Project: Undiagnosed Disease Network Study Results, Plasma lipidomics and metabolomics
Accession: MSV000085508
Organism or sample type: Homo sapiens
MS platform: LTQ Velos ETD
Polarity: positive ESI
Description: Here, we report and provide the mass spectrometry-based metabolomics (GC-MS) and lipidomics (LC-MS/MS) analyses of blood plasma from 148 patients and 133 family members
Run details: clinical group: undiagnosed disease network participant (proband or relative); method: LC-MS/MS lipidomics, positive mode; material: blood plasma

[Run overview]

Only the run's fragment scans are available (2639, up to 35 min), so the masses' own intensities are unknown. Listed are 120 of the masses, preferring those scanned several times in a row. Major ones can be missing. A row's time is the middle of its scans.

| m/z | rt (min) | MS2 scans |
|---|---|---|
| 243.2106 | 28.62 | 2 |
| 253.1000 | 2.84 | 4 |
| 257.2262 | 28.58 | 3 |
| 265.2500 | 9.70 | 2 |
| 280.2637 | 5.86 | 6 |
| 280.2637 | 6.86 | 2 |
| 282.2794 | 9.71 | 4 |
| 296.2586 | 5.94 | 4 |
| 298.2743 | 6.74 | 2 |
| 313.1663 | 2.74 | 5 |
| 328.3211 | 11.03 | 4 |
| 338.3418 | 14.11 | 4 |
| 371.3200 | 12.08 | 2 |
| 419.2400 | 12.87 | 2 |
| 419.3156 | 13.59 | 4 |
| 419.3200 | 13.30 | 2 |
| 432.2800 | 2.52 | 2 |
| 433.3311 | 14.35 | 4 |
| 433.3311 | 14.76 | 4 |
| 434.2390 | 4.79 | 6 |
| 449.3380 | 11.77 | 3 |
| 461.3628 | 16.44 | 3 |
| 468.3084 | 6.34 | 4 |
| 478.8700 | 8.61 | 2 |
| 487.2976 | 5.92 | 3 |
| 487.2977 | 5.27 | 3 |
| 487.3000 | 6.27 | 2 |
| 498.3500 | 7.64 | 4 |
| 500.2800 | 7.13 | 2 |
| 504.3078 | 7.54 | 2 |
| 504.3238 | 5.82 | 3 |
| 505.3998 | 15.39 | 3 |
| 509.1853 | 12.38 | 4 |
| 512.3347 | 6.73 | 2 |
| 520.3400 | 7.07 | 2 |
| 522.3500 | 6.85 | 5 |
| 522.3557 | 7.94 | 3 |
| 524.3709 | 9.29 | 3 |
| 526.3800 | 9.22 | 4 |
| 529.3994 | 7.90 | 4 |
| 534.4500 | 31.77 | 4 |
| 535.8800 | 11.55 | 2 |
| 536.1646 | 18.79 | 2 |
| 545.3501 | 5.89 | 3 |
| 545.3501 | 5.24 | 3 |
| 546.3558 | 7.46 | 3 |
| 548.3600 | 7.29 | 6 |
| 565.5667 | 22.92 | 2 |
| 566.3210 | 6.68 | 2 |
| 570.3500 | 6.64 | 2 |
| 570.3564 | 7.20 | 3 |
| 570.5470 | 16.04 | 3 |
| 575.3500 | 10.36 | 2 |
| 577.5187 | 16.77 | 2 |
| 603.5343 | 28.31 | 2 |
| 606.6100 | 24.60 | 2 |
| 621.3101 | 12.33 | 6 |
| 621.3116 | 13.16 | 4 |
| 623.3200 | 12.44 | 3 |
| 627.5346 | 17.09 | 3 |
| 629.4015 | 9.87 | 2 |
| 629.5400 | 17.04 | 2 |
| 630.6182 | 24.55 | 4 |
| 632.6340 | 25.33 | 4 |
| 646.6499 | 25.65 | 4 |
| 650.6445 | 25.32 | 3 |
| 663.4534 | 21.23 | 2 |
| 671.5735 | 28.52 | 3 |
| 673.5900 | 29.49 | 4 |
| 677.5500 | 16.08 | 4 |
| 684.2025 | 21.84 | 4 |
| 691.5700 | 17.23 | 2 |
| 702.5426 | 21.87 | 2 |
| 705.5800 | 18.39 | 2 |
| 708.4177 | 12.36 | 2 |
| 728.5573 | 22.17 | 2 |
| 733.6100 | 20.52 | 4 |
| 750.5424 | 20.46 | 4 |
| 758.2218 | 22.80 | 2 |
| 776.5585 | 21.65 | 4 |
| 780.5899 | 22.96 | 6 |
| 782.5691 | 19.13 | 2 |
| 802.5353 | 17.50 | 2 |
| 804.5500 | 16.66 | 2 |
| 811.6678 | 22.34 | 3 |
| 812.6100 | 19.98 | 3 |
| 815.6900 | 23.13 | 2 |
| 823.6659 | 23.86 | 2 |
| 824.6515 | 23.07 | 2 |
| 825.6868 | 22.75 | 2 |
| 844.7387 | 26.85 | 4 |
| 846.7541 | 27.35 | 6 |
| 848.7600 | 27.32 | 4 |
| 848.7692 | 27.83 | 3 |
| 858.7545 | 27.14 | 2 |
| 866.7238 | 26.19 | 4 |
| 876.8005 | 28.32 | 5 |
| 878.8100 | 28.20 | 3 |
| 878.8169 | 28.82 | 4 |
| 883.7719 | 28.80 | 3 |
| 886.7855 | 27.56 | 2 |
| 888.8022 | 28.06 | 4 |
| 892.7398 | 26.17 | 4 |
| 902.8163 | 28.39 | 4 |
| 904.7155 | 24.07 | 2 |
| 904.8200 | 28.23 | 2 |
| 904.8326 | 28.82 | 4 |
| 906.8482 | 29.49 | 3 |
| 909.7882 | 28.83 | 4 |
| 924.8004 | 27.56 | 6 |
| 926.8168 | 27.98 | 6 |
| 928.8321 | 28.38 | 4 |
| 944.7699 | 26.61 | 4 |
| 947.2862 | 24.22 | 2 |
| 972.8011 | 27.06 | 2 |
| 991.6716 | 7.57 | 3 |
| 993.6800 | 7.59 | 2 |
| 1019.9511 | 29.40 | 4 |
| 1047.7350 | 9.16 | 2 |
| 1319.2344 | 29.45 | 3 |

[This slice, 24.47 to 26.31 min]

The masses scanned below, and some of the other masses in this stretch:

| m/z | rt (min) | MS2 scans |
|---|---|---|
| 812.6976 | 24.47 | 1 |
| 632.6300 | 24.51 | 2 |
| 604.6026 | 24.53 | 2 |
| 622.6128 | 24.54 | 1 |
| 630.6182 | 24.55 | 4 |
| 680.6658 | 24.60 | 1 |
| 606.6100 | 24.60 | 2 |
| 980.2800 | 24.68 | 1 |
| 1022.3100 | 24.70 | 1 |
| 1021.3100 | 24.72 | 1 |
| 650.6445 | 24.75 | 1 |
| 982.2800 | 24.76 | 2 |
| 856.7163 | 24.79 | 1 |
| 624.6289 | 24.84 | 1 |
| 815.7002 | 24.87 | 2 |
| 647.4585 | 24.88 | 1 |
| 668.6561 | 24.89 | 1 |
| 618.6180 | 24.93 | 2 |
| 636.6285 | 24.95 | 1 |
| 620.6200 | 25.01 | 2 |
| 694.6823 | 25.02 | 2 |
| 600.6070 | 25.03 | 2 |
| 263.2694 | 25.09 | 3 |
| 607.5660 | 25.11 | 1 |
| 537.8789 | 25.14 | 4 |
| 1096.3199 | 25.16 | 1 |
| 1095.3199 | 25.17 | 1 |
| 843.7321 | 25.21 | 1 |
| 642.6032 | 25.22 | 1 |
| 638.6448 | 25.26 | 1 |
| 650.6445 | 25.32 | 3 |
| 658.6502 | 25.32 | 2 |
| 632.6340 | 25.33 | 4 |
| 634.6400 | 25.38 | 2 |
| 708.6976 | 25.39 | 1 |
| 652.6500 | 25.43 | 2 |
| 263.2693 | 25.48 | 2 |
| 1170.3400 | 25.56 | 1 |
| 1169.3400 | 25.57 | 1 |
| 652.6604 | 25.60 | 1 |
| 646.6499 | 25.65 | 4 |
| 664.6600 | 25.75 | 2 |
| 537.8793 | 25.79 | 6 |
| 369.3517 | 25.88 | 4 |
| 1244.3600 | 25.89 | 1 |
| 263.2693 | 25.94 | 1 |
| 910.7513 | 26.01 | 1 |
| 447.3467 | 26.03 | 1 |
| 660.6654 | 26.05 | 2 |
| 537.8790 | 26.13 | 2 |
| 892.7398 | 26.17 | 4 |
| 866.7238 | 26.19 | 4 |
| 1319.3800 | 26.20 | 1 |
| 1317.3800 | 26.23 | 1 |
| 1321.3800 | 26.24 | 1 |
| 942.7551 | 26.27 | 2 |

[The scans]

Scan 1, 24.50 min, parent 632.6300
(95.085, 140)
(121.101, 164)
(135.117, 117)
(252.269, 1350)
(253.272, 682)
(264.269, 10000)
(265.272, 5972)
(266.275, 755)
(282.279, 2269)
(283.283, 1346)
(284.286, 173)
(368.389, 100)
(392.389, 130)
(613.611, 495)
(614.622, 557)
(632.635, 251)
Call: C42H82NO2+; most likely C42H83NO3 as [M+H-H2O]+. No structure assigned. Class: Sphingolipids.
Assigned peaks: 252.269 = C17H34N+; 264.269 = C18H34N+; 282.279 = C18H36NO+; 614.622 = C42H80NO+ (loss of H2O); 632.635 = C42H82NO2+ (precursor)

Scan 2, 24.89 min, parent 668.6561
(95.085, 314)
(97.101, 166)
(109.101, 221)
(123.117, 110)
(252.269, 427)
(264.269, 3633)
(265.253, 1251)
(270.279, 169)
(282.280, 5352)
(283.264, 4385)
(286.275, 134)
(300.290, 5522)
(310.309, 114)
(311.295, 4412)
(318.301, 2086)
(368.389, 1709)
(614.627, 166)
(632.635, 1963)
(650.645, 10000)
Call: Probably Cer 42:0;O3, C42H85NO4, as [M+H]+.
Assigned peaks: 252.269 = C17H34N+; 264.269 = C18H34N+; 265.253 = C18H33O+; 282.280 = C18H36NO+; 283.264 = C18H35O2+; 300.290 = C18H38NO2+; 311.295 = C20H39O2+; 318.301 = C18H40NO3+; 368.389 = C24H50NO+; 632.635 = C42H82NO2+ (loss of 2 H2O); 650.645 = C42H84NO3+ (loss of H2O)

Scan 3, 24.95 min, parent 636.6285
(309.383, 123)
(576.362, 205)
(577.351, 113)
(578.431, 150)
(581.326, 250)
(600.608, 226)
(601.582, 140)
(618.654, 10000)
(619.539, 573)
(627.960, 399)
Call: Best ion formula, uncertain: C41H82NO3+. Another ion of the same compound would help confirm this. Some main peaks are unassigned, so the spectrum may be mixed.

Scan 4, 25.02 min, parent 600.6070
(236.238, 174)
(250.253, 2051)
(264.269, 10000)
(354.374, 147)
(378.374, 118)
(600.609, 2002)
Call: Probably Cer 41:1;O2, C41H81NO3, as [M+H-2H2O]+. A better scan would help confirm this.
Assigned peaks: 250.253 = C17H32N+; 264.269 = C18H34N+; 600.609 = C41H78NO+ (precursor)

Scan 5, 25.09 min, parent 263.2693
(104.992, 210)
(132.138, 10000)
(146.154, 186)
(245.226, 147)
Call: Best ion formula, uncertain: C14H35N2O2+.
Assigned peaks: 132.138 = C7H18NO+ (loss of C7H17NO)

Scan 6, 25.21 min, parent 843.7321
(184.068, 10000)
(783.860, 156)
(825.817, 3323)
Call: Best ion formula, uncertain: C49H100N2O6P+.

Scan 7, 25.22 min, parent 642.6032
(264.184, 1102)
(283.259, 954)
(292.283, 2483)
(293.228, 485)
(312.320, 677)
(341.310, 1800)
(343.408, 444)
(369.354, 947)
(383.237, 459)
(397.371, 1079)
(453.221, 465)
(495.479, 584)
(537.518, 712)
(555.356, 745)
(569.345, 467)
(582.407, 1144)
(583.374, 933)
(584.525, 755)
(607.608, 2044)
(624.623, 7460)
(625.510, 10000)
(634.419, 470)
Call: Best ion formula, uncertain: C39H80NO5+.

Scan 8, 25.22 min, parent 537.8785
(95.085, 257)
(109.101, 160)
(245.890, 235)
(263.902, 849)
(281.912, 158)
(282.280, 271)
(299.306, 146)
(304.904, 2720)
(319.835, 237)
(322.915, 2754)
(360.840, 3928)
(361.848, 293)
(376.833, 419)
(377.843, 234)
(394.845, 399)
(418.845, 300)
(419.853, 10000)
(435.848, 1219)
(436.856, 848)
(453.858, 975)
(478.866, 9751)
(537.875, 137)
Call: Reads as inorganic or metal-containing ion.

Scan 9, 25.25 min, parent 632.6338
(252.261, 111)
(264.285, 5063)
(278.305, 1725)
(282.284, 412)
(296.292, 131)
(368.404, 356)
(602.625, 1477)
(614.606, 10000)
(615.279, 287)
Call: Best ion formula, uncertain: C42H82NO2+. A better scan would help confirm this. Some main peaks are unassigned, so the spectrum may be mixed.

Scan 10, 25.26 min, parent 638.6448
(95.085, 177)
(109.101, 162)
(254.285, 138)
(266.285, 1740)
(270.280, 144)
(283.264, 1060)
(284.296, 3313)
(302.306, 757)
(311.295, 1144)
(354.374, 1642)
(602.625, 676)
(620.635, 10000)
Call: Probably Cer 41:0;O2, C41H83NO3, as [M+H]+.
Assigned peaks: 266.285 = C18H36N+; 283.264 = C18H35O2+; 284.296 = C18H38NO+; 302.306 = C18H40NO2+; 311.295 = C20H39O2+; 354.374 = C23H48NO+; 602.625 = C41H80NO+ (loss of 2 H2O); 620.635 = C41H82NO2+ (loss of H2O)

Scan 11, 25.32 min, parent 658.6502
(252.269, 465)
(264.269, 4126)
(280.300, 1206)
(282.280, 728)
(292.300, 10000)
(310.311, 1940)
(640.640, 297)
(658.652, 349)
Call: [M+H-H2O]+ of Cer 44:2;O2, C44H85NO3 (rule-based lipid annotation).
Assigned peaks: 252.269 = C17H34N+; 264.269 = C18H34N+; 280.300 = C19H38N+; 282.280 = C18H36NO+; 292.300 = C20H38N+; 310.311 = C20H40NO+; 658.652 = C44H84NO2+ (precursor)

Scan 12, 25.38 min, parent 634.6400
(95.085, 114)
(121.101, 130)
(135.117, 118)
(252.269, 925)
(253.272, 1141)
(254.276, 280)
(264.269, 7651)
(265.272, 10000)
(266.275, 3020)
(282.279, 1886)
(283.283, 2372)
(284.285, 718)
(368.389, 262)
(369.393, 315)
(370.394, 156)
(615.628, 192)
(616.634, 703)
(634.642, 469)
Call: Best ion formula, uncertain: C42H82NO2+. The selected precursor is its M+2 isotope peak.

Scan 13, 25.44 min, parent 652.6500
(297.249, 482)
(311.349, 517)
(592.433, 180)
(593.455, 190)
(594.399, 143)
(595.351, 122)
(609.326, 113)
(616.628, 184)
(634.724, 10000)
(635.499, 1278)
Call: Best ion formula, uncertain: C42H84NO3+. The selected precursor is its M+2 isotope peak.

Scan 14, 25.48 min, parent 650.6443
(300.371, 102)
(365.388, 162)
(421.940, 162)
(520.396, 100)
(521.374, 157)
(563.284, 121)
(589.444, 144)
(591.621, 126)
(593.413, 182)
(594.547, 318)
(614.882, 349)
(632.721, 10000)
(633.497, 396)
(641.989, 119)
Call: The ion is C42H84NO3+. A better scan would help confirm this. Some main peaks are unassigned, so the spectrum may be mixed.

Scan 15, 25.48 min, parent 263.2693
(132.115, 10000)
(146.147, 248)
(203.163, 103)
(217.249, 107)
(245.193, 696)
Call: Best ion formula, uncertain: C14H35N2O2+. A better scan would help confirm this.

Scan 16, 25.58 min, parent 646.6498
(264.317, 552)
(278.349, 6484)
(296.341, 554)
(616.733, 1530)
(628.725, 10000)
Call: The ion is C43H84NO2+. A better scan would help confirm this. Some main peaks are unassigned, so the spectrum may be mixed.

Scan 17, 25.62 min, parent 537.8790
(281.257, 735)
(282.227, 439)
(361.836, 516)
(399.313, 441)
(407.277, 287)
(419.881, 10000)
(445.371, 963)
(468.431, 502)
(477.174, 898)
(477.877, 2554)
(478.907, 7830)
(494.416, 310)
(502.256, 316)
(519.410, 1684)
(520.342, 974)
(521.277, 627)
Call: Reads as inorganic or metal-containing ion. A better scan would help confirm this.

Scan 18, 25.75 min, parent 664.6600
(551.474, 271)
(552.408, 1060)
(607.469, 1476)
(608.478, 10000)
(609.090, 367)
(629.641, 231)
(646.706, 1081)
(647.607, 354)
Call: Best ion formula, uncertain: C43H86NO3+. A better scan would help confirm this. Some main peaks are unassigned, so the spectrum may be mixed.

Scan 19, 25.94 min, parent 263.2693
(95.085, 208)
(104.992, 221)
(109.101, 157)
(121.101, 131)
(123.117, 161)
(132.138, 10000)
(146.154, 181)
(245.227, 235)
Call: Best ion formula, uncertain: C14H35N2O2+.
Assigned peaks: 132.138 = C7H18NO+ (loss of C7H17NO)

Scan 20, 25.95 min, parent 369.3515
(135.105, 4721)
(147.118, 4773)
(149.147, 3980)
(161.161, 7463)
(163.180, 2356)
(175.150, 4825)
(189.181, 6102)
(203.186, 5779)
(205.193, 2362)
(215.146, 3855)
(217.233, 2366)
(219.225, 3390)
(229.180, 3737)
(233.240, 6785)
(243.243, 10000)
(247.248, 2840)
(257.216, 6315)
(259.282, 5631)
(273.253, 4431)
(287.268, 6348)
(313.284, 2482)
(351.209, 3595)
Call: The ion is C27H45+. A better scan would help confirm this. Some main peaks are unassigned, so the spectrum may be mixed.

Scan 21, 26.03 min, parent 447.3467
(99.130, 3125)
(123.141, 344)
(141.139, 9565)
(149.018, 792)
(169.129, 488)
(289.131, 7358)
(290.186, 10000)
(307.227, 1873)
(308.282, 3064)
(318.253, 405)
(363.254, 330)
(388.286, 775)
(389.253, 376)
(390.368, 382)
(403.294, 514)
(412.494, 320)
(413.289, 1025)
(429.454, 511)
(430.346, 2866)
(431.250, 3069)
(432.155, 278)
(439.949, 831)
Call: Best ion formula, uncertain: C28H47O4+. Some main peaks are unassigned, so the spectrum may be mixed.

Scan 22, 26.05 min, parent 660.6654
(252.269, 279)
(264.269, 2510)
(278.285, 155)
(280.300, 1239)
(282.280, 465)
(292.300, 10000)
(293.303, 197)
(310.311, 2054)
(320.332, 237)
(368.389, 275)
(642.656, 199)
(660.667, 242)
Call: The ion is C44H86NO2+. Class: Sphingolipids.
Assigned peaks: 264.269 = C18H34N+; 280.300 = C19H38N+; 282.280 = C18H36NO+; 292.300 = C20H38N+; 310.311 = C20H40NO+; 660.667 = C44H86NO2+ (precursor)

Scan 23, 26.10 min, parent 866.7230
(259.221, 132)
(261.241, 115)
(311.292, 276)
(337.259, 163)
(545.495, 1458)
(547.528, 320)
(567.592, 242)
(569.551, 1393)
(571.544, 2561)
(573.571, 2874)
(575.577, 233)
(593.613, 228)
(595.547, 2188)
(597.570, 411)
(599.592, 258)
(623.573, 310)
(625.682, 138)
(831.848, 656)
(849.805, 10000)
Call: The ion is C55H96NO6+. A better scan would help confirm this.

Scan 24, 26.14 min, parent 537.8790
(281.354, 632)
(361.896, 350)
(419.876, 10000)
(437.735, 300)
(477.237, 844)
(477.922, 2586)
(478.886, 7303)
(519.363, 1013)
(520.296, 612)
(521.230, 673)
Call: Reads as inorganic or metal-containing ion.

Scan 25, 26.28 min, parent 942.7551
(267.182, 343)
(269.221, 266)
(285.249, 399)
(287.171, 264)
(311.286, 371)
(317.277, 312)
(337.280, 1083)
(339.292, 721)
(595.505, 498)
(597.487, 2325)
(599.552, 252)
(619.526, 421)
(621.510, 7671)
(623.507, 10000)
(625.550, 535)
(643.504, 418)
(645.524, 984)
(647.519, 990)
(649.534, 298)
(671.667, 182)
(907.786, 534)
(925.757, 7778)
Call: Best ion formula, uncertain: C61H100NO6+. A better scan would help confirm this.
Assigned peaks: 597.487 = C39H65O4+; 619.526 = C46H67+; 621.510 = C38H69O6+; 623.507 = C44H65NO+•; 645.524 = C44H69O3+

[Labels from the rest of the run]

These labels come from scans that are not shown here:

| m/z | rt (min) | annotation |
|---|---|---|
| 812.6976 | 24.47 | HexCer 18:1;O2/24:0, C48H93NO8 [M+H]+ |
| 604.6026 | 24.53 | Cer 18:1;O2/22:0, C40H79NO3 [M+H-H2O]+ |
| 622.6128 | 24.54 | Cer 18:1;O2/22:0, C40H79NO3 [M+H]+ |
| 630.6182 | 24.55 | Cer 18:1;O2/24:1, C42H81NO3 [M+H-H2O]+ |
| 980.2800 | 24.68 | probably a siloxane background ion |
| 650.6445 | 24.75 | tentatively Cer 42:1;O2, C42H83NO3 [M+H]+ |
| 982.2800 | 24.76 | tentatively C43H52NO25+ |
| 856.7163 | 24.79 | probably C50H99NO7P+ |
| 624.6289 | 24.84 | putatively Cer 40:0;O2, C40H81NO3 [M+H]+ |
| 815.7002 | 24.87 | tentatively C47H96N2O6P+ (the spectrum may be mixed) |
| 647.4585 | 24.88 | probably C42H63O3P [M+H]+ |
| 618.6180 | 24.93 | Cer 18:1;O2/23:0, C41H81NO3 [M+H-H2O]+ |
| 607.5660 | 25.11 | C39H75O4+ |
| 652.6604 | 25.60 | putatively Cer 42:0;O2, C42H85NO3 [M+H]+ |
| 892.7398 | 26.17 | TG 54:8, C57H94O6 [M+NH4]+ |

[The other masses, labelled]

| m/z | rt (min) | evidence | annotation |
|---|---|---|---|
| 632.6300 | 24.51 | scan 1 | probably C42H83NO3 [M+H-H2O]+ |
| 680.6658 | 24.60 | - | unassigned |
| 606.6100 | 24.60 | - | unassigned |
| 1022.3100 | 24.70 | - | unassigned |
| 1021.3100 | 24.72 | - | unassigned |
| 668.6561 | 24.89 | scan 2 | likely Cer 42:0;O3, C42H85NO4 [M+H]+ |
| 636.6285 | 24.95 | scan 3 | tentatively C41H82NO3+ (the spectrum may be mixed) |
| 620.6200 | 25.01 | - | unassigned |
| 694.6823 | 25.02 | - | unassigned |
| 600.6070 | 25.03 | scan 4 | likely Cer 41:1;O2, C41H81NO3 [M+H-2H2O]+ |
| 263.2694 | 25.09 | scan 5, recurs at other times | tentatively C14H35N2O2+ (perhaps background, or a peak's tail) |
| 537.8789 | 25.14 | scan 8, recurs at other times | probably an inorganic or metal-containing ion (perhaps background, or a peak's tail) |
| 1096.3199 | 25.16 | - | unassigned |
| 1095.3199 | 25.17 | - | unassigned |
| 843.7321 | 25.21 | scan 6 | tentatively C49H100N2O6P+ |
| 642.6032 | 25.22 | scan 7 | tentatively C39H80NO5+ |
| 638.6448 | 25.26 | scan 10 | likely Cer 41:0;O2, C41H83NO3 [M+H]+ |
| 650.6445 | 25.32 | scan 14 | probably C42H84NO3+ (the spectrum may be mixed) |
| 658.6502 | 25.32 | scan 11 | Cer 44:2;O2, C44H85NO3 [M+H-H2O]+ |
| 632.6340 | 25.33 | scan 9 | tentatively C42H82NO2+ (the spectrum may be mixed) |
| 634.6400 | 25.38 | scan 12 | perhaps an isotope peak of C42H82NO2+ |
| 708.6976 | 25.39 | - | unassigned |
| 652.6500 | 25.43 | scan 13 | perhaps an isotope peak of C42H84NO3+ |
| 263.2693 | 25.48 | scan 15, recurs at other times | tentatively C14H35N2O2+ (perhaps background, or a peak's tail) |
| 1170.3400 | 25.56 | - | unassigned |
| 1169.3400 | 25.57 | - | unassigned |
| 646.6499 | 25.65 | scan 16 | probably C43H84NO2+ (the spectrum may be mixed) |
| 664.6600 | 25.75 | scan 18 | tentatively C43H86NO3+ (the spectrum may be mixed) |
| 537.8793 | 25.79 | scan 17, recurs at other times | probably an inorganic or metal-containing ion (perhaps background, or a peak's tail) |
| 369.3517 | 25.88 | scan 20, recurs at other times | probably C27H45+ (the spectrum may be mixed) (perhaps background, or a peak's tail) |
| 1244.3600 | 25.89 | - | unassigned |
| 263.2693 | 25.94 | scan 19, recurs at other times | tentatively C14H35N2O2+ (perhaps background, or a peak's tail) |
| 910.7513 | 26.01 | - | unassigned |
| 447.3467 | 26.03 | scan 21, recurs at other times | tentatively C28H47O4+ (the spectrum may be mixed) (perhaps background, or a peak's tail) |
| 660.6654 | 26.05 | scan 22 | C44H86NO2+ |
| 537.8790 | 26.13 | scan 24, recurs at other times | probably an inorganic or metal-containing ion (perhaps background, or a peak's tail) |
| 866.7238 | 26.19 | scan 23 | probably C55H96NO6+ |
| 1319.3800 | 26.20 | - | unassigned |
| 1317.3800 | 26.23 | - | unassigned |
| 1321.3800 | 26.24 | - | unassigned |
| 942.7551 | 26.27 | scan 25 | tentatively C61H100NO6+ |